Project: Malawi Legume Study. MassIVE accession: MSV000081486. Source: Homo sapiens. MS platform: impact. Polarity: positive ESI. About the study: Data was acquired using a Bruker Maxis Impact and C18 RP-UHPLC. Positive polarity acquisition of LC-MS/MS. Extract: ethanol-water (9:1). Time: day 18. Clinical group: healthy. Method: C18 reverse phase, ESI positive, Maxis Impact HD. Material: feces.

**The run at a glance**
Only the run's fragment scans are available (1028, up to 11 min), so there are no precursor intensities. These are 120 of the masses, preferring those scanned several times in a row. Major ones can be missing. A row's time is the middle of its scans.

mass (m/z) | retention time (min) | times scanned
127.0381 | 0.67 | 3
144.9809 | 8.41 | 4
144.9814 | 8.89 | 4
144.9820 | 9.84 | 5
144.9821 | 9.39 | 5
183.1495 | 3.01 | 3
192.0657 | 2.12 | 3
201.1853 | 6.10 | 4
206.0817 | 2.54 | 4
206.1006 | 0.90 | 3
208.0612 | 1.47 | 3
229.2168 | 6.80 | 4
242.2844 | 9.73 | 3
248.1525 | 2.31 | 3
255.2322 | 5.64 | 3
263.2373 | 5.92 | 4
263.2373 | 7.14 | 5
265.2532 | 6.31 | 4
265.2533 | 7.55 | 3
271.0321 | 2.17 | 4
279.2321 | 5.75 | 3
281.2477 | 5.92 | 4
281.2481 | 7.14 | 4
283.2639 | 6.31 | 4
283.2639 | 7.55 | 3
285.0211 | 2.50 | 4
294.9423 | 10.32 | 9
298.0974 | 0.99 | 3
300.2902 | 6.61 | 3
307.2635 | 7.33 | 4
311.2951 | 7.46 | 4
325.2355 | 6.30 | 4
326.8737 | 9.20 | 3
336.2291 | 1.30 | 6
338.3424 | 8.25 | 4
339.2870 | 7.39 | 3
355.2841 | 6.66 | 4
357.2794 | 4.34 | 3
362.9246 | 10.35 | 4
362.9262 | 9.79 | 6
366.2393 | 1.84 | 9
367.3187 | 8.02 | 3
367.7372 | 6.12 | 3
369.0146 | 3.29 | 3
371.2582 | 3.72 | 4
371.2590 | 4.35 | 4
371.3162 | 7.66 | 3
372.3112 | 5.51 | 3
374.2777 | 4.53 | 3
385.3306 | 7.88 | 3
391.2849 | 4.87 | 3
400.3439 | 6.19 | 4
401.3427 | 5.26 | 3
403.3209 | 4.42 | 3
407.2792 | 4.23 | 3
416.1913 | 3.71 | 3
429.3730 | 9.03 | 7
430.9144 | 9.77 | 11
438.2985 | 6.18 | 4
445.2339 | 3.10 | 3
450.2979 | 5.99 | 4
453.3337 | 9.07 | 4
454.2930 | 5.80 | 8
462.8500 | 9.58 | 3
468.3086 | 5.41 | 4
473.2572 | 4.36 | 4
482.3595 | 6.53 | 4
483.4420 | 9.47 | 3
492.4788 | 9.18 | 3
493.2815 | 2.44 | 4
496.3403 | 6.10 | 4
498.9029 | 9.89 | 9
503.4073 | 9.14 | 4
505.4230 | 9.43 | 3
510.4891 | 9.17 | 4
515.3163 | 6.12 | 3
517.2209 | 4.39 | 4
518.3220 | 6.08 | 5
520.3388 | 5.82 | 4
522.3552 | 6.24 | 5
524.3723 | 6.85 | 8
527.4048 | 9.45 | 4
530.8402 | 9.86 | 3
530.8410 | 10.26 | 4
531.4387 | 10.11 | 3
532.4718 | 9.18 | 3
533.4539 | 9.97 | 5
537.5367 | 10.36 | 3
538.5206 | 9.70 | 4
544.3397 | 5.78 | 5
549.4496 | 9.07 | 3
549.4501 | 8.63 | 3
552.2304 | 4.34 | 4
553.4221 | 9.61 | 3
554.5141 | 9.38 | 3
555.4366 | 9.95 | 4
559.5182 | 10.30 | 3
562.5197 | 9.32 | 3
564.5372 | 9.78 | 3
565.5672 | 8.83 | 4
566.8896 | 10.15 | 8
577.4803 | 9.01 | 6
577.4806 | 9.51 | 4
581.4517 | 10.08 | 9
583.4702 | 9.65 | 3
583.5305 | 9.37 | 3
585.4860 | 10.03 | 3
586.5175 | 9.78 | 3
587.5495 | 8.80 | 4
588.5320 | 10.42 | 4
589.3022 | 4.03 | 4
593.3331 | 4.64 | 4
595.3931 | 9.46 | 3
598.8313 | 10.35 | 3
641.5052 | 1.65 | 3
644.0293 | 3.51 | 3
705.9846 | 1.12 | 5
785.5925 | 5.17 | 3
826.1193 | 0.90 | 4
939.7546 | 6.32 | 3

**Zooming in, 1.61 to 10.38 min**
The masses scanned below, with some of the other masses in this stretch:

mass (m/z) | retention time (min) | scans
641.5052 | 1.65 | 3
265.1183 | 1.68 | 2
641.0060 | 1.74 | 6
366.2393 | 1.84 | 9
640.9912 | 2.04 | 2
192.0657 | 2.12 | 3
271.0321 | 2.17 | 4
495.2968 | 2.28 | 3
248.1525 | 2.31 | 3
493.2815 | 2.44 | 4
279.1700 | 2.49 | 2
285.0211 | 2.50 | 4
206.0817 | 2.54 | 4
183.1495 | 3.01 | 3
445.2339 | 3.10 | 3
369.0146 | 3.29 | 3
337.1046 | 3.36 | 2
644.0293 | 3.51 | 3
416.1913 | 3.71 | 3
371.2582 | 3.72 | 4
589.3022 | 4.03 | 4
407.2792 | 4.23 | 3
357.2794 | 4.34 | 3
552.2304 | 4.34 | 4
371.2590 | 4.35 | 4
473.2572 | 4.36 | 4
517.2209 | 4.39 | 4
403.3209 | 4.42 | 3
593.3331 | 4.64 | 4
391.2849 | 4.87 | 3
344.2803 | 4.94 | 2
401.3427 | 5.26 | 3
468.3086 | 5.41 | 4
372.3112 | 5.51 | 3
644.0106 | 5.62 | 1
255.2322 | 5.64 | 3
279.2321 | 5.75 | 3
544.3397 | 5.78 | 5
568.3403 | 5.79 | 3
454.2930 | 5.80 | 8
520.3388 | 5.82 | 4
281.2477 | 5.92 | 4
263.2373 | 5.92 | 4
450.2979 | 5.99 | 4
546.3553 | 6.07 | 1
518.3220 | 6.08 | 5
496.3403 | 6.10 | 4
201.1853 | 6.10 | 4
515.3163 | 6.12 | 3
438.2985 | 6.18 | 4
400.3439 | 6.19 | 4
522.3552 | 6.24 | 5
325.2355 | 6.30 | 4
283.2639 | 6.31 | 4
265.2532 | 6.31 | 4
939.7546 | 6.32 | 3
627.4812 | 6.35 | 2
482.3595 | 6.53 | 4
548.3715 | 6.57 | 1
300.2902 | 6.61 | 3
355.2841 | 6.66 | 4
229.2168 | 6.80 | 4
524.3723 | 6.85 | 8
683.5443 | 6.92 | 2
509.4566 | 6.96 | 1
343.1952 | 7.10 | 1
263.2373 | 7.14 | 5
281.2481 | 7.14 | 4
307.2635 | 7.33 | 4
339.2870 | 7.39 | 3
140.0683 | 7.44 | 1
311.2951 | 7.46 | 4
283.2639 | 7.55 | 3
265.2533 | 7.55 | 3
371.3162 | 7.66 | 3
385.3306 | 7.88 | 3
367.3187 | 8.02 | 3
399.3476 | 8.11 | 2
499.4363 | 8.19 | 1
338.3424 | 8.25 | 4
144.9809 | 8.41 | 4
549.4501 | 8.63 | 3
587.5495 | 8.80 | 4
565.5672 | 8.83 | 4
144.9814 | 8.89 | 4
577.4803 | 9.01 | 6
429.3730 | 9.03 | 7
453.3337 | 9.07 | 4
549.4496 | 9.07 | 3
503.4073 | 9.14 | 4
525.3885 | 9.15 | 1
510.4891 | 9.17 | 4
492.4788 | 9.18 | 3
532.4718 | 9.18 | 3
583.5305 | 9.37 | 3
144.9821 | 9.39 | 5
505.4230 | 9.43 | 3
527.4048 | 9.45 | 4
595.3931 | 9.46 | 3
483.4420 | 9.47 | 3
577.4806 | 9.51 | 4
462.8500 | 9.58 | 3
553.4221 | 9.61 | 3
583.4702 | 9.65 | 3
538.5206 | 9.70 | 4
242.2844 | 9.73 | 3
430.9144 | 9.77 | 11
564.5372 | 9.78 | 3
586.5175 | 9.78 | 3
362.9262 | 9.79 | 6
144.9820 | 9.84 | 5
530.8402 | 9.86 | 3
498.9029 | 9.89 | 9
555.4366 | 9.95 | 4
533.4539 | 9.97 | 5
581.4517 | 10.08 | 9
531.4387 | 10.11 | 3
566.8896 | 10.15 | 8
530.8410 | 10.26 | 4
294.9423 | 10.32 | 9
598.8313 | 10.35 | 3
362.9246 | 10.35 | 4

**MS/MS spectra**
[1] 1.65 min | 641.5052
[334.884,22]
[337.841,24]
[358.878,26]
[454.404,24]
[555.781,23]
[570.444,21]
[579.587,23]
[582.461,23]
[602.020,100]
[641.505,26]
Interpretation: Likely inorganic or metal-containing ion.

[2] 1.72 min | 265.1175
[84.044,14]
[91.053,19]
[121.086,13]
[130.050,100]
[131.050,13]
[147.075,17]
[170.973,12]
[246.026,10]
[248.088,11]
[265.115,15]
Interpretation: Tentatively Phenylacetylglutamine, NC(=O)CCC(NC(=O)Cc1ccccc1)C(=O)O or a related isomer (C13H16N2O4, [M+H]+). This scan alone may not settle the call.
Possible structures for C13H16N2O4 [M+H]+ (probability): Phenylacetylglutamine, NC(=O)CCC(NC(=O)Cc1ccccc1)C(=O)O: 0.45; not listed: 0.55

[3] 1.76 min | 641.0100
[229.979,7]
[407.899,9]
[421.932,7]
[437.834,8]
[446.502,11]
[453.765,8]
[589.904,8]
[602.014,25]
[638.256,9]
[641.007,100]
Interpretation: Likely inorganic or metal-containing ion.

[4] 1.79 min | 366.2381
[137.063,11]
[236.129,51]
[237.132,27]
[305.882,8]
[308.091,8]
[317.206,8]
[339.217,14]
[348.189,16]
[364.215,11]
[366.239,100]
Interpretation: Composition C19H32N3O4+; not identified further. This scan alone may not settle the call.

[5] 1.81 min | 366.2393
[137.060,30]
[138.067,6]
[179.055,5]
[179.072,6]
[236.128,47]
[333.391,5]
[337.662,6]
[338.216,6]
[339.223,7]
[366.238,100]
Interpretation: Ion C19H32N3O4+, likely [M+H]+ of C19H31N3O4; structure open. Class: Phenols. This scan alone may not settle the call.
Possible structures for C19H31N3O4 [M+H]+ (probability): COc1cc(CCC(=O)NCCCNCCCCNC(C)=O)ccc1O (in silico): 0.18; not listed: 0.82

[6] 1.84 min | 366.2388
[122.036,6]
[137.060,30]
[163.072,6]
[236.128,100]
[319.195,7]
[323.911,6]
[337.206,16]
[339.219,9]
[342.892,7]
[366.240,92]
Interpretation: Peaks explained: 236.128 C13H18NO3+, 163.072 C5H11N2O4+, 137.060 C8H9O2+. Ion C19H32N3O4+, likely [M+H]+ of C19H31N3O4; structure open.

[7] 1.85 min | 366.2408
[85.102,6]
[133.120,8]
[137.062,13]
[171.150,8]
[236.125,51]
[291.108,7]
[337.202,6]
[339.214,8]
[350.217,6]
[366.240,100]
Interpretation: Composition C19H32N3O4+; not identified further. This scan alone may not settle the call.

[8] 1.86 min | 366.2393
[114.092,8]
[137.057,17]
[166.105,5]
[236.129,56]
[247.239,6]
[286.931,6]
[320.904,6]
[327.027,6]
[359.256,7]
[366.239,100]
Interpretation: Composition C19H32N3O4+; not identified further. This scan alone may not settle the call.

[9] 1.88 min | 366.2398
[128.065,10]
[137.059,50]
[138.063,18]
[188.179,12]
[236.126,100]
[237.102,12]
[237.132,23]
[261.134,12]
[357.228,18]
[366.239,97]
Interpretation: Composition C19H32N3O4+; not identified further. This scan alone may not settle the call.

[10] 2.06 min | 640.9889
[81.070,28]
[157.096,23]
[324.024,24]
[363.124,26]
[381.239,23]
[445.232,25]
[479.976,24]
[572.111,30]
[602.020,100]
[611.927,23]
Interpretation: Small ions: 81.070 C6H9+. Formula: undetermined. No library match.

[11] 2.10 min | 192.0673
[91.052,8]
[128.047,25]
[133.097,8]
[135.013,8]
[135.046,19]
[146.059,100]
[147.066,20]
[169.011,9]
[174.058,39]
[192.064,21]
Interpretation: Formula: undetermined. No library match.

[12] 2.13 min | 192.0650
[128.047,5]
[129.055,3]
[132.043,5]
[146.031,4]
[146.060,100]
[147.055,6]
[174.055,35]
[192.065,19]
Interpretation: Losses from the precursor: H2O to 174.055, CH2O2 to 146.060. Fragments: 174.055 C10H8NO2+, 146.060 C9H8NO+. Likely (2-oxo-2,3-dihydro-1H-indol-3-yl)acetic acid, O=C(O)CC1C(O)=Nc2ccccc21 (C10H9NO3, [M+H]+). Class: Indoles and derivatives.
Possible structures for C10H9NO3 [M+H]+ (probability): (2-oxo-2,3-dihydro-1H-indol-3-yl)acetic acid, O=C(O)CC1C(O)=Nc2ccccc21: 0.77; 4-hydroxy-1,2-dihydroquinoline-2-carboxylic acid, O=C(O)C1C=C(O)c2ccccc2N1: 0.03; not listed: 0.20

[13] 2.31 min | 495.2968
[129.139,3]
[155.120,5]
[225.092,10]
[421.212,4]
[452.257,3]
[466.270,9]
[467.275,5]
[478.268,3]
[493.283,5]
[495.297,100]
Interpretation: Losses from the precursor: NH3 to 478.268. Assigned product ions: 466.270 C27H36N3O4+, 421.212 C25H29N2O4+. Ion C28H39N4O4+, likely [M+H]+ of C28H38N4O4; structure open.
Possible structures for C28H38N4O4 [M+H]+ (probability): O=C1CC2NCCCNCCCCN(CCCN1)C(=O)CCc1ccc(O)c(c1)Oc1ccc2cc1 (in silico): 0.08; O=C1CC2NCCCNCCCCN(CCCN1)C(=O)C(Cc1ccc(O)cc1)c1cc2ccc1O (in silico): 0.03; not listed: 0.89

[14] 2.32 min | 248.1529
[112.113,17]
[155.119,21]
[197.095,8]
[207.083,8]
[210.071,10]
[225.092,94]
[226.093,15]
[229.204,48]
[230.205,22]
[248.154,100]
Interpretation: Formula: undetermined. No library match.

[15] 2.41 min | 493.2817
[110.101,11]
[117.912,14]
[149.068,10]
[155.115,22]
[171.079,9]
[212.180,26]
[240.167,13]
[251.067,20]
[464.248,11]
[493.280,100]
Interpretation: Composition C28H37N4O4+; not identified further. This scan alone may not settle the call.

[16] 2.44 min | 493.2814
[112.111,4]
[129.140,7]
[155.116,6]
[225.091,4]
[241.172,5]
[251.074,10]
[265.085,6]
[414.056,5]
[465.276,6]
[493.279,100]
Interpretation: Composition C28H37N4O4+; not identified further. This scan alone may not settle the call.

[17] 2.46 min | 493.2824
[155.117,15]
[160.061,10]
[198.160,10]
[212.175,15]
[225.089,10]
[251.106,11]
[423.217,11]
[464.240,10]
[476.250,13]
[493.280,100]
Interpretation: Composition C28H37N4O4+; not identified further. This scan alone may not settle the call.

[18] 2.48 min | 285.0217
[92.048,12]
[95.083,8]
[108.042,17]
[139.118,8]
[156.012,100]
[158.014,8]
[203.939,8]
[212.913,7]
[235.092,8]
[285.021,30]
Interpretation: Ion formula probably C10H10ClN4O2S+.

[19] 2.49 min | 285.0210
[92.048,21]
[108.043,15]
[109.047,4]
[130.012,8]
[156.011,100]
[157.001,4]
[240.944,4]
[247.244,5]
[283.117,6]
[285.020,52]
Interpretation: Tentatively Sulfachloropyridazine, Nc1ccc(S(=O)(=O)Nc2ccc(Cl)nn2)cc1 (C10H9ClN4O2S, [M+H]+). Class: Benzene and substituted derivatives. This scan alone may not settle the call.
Possible structures for C10H9ClN4O2S [M+H]+ (probability): Sulfachloropyridazine, Nc1ccc(S(=O)(=O)Nc2ccc(Cl)nn2)cc1: 0.54; Sulfaclozine, Nc1ccc(S(=O)(=O)Nc2cncc(Cl)n2)cc1: 0.24; not listed: 0.22

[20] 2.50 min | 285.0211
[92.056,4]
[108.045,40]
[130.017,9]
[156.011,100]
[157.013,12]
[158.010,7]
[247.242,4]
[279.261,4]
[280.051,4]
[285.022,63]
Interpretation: Tentative formulas, best first: C10H10ClN4O2S+, score 0.18. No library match.

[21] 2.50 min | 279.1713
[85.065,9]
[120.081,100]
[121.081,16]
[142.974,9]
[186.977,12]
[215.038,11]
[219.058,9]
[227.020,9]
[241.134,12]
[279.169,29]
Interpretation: Ion C15H23N2O3+, likely [M+H]+ of C15H22N2O3; structure open. Class: Carboxylic acids and derivatives. This scan alone may not settle the call.

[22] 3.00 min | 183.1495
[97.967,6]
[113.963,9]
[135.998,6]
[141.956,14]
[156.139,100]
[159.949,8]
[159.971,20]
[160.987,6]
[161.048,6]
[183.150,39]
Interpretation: Losses from the precursor: HCN to 156.139. Ion C10H19N2O+, likely [M+H]+ of C10H18N2O; structure open. This scan alone may not settle the call.

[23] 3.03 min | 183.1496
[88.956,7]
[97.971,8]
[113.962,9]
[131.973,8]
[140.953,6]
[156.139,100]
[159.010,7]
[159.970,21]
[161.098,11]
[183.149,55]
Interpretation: Losses from the precursor: HCN to 156.139. Ion C10H19N2O+, likely [M+H]+ of C10H18N2O; structure open. This scan alone may not settle the call.

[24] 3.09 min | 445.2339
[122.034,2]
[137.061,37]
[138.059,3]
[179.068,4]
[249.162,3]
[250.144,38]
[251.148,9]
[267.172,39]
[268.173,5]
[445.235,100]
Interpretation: Ion formula probably C24H33N2O6+. This scan alone may not settle the call.

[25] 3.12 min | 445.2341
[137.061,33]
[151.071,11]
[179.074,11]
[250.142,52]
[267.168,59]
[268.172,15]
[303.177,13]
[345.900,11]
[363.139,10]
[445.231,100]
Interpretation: Tentatively JBIR-94, COc1cc(CCC(=O)NCCCCNC(=O)CCc2ccc(O)c(OC)c2)ccc1O or a related isomer (C24H32N2O6, [M+H]+).

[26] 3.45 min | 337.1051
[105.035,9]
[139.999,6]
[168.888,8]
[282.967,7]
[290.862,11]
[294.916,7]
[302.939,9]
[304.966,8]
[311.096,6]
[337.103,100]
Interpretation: Ion formula probably C18H18NaO5+. This ion alone may not settle the call.

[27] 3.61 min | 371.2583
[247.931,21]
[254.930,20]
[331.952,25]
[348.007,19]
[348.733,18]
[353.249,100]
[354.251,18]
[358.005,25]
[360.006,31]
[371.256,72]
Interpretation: Ion formula probably C24H35O3+. Much of the strong signal is not assigned to this ion.

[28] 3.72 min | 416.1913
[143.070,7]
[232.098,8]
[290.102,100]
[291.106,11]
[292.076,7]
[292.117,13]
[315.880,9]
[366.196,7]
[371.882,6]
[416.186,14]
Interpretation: Small ions: 143.070 C7H11O3+. Formula: undetermined. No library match.

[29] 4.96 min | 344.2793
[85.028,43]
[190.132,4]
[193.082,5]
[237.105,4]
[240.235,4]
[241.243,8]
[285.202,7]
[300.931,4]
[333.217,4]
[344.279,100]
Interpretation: Composition C19H38NO4+; not identified further. Class: Fatty Acyls.

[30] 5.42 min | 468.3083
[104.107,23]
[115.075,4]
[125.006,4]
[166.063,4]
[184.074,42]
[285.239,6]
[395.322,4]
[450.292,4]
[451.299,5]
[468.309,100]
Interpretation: Assigned ions: 184.074 C5H15NO4P+, 166.063 C5H13NO3P+, 115.075 C6H11O2+, 104.107 C5H14NO+. lysophosphatidylcholine; LPC 14:0; C22H46NO7P; [M+H]+. Branching and the place of the chain on the backbone are not determined.

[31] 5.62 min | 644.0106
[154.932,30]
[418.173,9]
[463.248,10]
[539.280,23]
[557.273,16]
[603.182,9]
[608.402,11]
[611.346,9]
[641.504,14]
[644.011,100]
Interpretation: Formula: undetermined. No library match.

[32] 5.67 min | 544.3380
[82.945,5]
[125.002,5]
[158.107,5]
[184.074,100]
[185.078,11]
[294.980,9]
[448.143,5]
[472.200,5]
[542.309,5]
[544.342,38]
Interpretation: Ion formula probably C26H52NNaO7P+. Class: Glycerophospholipids.

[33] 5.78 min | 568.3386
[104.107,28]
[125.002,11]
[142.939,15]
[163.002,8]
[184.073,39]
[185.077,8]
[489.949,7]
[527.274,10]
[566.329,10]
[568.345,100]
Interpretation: Fragment formulas: 184.073 C5H15NO4P+, 104.107 C5H14NO+. Lipid: LPC 22:6 (C30H50NO7P, [M+H]+). The chain is known only by its carbons and double bonds.

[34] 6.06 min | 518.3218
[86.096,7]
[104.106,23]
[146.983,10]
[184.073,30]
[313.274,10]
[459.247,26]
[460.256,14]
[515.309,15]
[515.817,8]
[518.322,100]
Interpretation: Fragment formulas: 459.247 C21H41NaO7P+, 104.106 C5H14NO+. Composition C24H50NNaO7P+; not identified further. Class: Glycerophospholipids.

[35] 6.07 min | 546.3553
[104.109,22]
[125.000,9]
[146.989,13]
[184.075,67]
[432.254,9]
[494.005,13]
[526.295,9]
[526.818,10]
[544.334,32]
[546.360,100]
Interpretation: Formula: undetermined. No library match.

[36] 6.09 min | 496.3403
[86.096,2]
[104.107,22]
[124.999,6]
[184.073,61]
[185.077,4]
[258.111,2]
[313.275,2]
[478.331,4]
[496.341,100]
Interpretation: lysophosphatidylcholine; LPC 16:0; C24H50NO7P; [M+H]+. The spectrum gives chain length, not branching or attachment site.

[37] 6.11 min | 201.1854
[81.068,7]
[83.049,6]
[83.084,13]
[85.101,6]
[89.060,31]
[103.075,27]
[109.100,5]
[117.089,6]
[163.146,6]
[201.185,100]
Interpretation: Assigned ions: 109.100 C8H13+, 103.075 C5H11O2+, 85.101 C6H13+, 83.049 C5H7O+. Composition C12H25O2+; not identified further. Class: Fatty Acyls.

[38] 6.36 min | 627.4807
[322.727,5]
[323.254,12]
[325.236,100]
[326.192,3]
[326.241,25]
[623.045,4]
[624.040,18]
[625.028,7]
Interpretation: Peaks explained: 325.236 C19H33O4+, 323.254 C18H36NaO3+. Composition C34H68NaO8+; not identified further.

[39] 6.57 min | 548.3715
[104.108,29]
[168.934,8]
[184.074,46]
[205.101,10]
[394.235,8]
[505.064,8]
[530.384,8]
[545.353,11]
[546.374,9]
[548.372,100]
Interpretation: Fragment formulas: 394.235 C18H37NO6P+, 205.101 C16H13+. Fragments are those of a lysophosphatidylcholine. Mass fits LPC 20:2, C28H54NO7P, as [M+H]+. Double-bond position and branching are not determined.

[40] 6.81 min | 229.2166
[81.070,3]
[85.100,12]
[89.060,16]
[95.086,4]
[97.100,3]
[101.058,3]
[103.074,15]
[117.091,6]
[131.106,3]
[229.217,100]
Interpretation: Assigned ions: 117.091 C6H13O2+, 103.074 C5H11O2+, 85.100 C6H13+. Ion C14H29O2+, likely [M+H]+ of C14H28O2; structure open. Class: Fatty Acyls.
Possible structures for C14H28O2 [M+H]+ (probability): Ethyl dodecanoate, CCCCCCCCCCCC(=O)OCC: 0.08; Myristic acid, CCCCCCCCCCCCCC(=O)O: 0.07; not listed: 0.85

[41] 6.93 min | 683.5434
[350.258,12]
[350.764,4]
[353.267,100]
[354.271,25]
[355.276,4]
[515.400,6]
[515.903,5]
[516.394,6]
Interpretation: Composition C38H76NaO8+; not identified further.

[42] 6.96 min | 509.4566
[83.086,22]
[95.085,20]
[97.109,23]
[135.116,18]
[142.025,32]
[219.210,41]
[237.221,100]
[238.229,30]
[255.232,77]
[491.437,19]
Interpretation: Fragments: 255.232 C16H31O2+, 237.221 C16H29O+, 219.210 C16H27+, 95.085 C7H11+. Composition C32H61O4+; not identified further.

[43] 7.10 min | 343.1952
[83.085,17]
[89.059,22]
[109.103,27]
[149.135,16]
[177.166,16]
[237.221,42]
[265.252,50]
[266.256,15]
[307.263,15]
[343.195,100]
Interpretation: Small ions: 89.059 C4H9O2+, 83.085 C6H11+. Often a marker: 89.059 (polyethylene glycol unit); isomers are possible. Formula: undetermined. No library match.

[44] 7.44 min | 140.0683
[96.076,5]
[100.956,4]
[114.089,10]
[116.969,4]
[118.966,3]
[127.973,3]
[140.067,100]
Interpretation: Ion formula probably C5H11NNaO2+. This scan alone may not settle the call.

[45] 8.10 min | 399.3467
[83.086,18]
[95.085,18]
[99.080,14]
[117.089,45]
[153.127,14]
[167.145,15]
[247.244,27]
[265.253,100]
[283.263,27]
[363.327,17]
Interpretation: Ion formula probably C24H47O4+. This scan alone may not settle the call.

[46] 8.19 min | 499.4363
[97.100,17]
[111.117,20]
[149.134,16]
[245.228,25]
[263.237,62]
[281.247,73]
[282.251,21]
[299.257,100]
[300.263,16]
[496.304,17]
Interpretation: Assigned product ions: 299.257 C18H35O3+, 281.247 C18H33O2+, 263.237 C18H31O+, 111.117 C8H15+. Composition C30H59O5+; not identified further.

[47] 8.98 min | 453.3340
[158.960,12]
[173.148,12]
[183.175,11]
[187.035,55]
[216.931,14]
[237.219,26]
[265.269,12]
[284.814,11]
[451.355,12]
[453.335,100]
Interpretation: Ion formula probably C28H46NaO3+. This scan alone may not settle the call.

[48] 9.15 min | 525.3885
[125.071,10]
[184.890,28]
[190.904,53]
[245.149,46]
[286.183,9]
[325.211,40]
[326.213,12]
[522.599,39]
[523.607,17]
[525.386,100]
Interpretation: Small ions: 125.071 C6H9N2O+. Formula: undetermined. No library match.

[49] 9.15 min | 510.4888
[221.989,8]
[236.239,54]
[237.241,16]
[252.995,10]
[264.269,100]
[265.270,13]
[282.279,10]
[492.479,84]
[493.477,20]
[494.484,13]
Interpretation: Peaks explained: 282.279 C18H36NO+, 264.269 C18H34N+. [M+H]+ of Cer 18:1;O2/14:0, C32H63NO3 (rule-based lipid annotation). Double-bond positions are not determined.

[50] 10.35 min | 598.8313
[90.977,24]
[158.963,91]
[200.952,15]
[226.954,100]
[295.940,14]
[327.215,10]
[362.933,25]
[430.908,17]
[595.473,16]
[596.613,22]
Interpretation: Likely inorganic or metal-containing ion.

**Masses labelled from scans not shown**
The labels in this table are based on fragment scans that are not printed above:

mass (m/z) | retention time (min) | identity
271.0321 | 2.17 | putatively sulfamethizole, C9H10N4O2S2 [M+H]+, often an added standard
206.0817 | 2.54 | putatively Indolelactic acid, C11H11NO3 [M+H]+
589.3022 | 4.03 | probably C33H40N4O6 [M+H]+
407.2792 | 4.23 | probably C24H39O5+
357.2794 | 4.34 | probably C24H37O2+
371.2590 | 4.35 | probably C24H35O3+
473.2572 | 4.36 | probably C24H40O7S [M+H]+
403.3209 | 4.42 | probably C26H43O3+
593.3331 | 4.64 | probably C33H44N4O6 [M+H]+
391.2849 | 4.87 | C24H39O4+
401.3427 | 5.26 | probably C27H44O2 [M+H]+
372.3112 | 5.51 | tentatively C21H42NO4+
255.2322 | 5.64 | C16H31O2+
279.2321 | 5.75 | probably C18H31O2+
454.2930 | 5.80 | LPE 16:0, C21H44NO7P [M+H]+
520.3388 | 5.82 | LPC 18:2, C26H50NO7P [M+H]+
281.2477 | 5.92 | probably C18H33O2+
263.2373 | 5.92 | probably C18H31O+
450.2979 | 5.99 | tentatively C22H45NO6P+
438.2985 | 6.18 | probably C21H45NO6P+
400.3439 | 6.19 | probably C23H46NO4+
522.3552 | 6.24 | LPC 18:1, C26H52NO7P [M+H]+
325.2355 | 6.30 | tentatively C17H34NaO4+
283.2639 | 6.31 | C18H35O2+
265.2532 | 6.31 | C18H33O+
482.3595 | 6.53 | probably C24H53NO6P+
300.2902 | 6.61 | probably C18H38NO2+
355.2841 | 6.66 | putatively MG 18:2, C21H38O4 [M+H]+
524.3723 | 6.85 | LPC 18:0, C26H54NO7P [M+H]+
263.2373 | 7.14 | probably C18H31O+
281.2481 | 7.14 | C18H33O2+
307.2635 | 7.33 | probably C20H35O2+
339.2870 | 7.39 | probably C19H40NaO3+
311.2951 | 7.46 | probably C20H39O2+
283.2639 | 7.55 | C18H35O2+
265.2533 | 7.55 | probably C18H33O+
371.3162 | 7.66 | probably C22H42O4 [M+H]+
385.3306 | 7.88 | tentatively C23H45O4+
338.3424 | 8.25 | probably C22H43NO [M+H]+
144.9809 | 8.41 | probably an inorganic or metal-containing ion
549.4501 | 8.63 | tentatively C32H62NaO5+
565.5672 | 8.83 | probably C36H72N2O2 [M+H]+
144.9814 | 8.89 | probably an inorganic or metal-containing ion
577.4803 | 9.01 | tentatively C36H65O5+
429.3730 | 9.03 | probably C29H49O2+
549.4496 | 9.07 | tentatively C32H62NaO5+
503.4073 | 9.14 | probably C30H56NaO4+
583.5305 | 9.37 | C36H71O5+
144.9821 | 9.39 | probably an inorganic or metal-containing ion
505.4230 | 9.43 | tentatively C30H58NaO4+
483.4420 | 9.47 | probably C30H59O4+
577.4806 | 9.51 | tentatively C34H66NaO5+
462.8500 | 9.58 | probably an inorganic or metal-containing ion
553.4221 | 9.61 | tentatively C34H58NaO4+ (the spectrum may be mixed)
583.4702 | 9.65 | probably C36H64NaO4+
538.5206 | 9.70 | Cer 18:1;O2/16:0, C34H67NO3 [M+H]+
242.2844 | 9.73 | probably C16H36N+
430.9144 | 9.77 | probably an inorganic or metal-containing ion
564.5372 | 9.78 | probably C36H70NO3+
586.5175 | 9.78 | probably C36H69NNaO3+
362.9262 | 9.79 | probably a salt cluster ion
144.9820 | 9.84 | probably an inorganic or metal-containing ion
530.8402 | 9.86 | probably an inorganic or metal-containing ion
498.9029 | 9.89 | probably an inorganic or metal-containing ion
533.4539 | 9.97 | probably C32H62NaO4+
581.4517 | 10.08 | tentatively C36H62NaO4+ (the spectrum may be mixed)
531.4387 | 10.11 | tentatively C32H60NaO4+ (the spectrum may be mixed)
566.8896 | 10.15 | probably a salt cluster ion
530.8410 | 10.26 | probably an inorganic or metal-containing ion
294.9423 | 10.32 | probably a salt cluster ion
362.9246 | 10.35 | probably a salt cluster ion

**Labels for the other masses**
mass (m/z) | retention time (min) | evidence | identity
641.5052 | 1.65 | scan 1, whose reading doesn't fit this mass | not assigned
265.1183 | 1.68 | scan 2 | tentatively Phenylacetylglutamine or an isomer, C13H16N2O4 [M+H]+
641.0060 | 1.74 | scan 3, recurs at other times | probably an inorganic or metal-containing ion (perhaps background, or a peak's tail)
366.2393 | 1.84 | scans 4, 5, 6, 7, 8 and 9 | probably C19H31N3O4 [M+H]+
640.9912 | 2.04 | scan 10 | not assigned
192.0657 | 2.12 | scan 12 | likely (2-oxo-2,3-dihydro-1H-indol-3-yl)acetic acid, C10H9NO3 [M+H]+
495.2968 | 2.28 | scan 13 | probably C28H38N4O4 [M+H]+
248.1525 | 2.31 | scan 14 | not assigned
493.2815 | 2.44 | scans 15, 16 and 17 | probably C28H37N4O4+
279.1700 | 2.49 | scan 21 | probably C15H22N2O3 [M+H]+
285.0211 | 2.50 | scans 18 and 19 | tentatively Sulfachloropyridazine, C10H9ClN4O2S [M+H]+, often an added standard
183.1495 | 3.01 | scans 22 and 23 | probably C10H18N2O [M+H]+
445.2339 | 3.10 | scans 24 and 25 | tentatively JBIR-94 or an isomer, C24H32N2O6 [M+H]+
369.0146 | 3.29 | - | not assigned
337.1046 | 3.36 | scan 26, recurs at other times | tentatively C18H18NaO5+ (perhaps background, or a peak's tail)
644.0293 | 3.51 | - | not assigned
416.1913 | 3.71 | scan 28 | not assigned
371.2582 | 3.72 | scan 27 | tentatively C24H35O3+ (the spectrum may be mixed)
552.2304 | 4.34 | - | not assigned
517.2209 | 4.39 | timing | probably [M+2Na-H]+ of the molecule that gives 473.2572 (C24H40O7S)
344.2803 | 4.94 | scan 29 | C19H38NO4+
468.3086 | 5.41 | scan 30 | LPC 14:0, C22H46NO7P [M+H]+
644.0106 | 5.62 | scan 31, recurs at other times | not assigned (perhaps background, or a peak's tail)
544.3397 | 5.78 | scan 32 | tentatively C26H52NNaO7P+
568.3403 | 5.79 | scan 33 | LPC 22:6, C30H50NO7P [M+H]+
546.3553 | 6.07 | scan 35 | not assigned
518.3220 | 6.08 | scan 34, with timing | probably [M+Na]+ of the molecule that gives 496.3403 (LPC 16:0)
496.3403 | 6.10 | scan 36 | LPC 16:0, C24H50NO7P [M+H]+
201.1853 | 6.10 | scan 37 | C12H25O2+
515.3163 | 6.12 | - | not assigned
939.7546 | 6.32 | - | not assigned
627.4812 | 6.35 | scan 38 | C34H68NaO8+
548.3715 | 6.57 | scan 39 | LPC 20:2, C28H54NO7P [M+H]+
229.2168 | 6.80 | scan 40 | probably C14H28O2 [M+H]+
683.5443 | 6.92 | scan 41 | C38H76NaO8+
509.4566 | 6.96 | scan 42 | C32H61O4+
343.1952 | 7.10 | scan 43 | not assigned
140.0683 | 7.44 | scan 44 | tentatively C5H11NNaO2+
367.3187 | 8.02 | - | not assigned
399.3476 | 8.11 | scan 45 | tentatively C24H47O4+
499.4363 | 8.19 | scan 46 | C30H59O5+
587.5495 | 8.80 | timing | probably [M+Na]+ of the molecule that gives 565.5672 (C36H72N2O2)
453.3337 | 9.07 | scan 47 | tentatively C28H46NaO3+
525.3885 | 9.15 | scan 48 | not assigned
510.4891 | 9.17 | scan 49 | Cer 18:1;O2/14:0, C32H63NO3 [M+H]+
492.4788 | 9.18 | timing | probably [M+H-H2O]+ of the molecule that gives 510.4891 (Cer 18:1;O2/14:0)
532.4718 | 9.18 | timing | probably [M+Na]+ of the molecule that gives 510.4891 (Cer 18:1;O2/14:0)
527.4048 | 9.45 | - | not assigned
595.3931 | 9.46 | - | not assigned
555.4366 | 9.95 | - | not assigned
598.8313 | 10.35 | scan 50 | probably an inorganic or metal-containing ion

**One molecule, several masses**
- At 4.36 min, 2 masses probably come from one molecule, C24H40O7S: 473.2572 [M+H]+ and 517.2209 [M+2Na-H]+.
- At 6.10 min, 2 masses probably come from one molecule, LPC 16:0 (C24H50NO7P): 496.3403 [M+H]+ and 518.3220 [M+Na]+.
- At 8.83 min, 2 masses probably come from one molecule, C36H72N2O2: 565.5672 [M+H]+ and 587.5495 [M+Na]+.
- At 9.17 min, 3 masses probably come from one molecule, Cer 18:1;O2/14:0 (C32H63NO3): 510.4891 [M+H]+, 532.4718 [M+Na]+ and 492.4788 [M+H-H2O]+.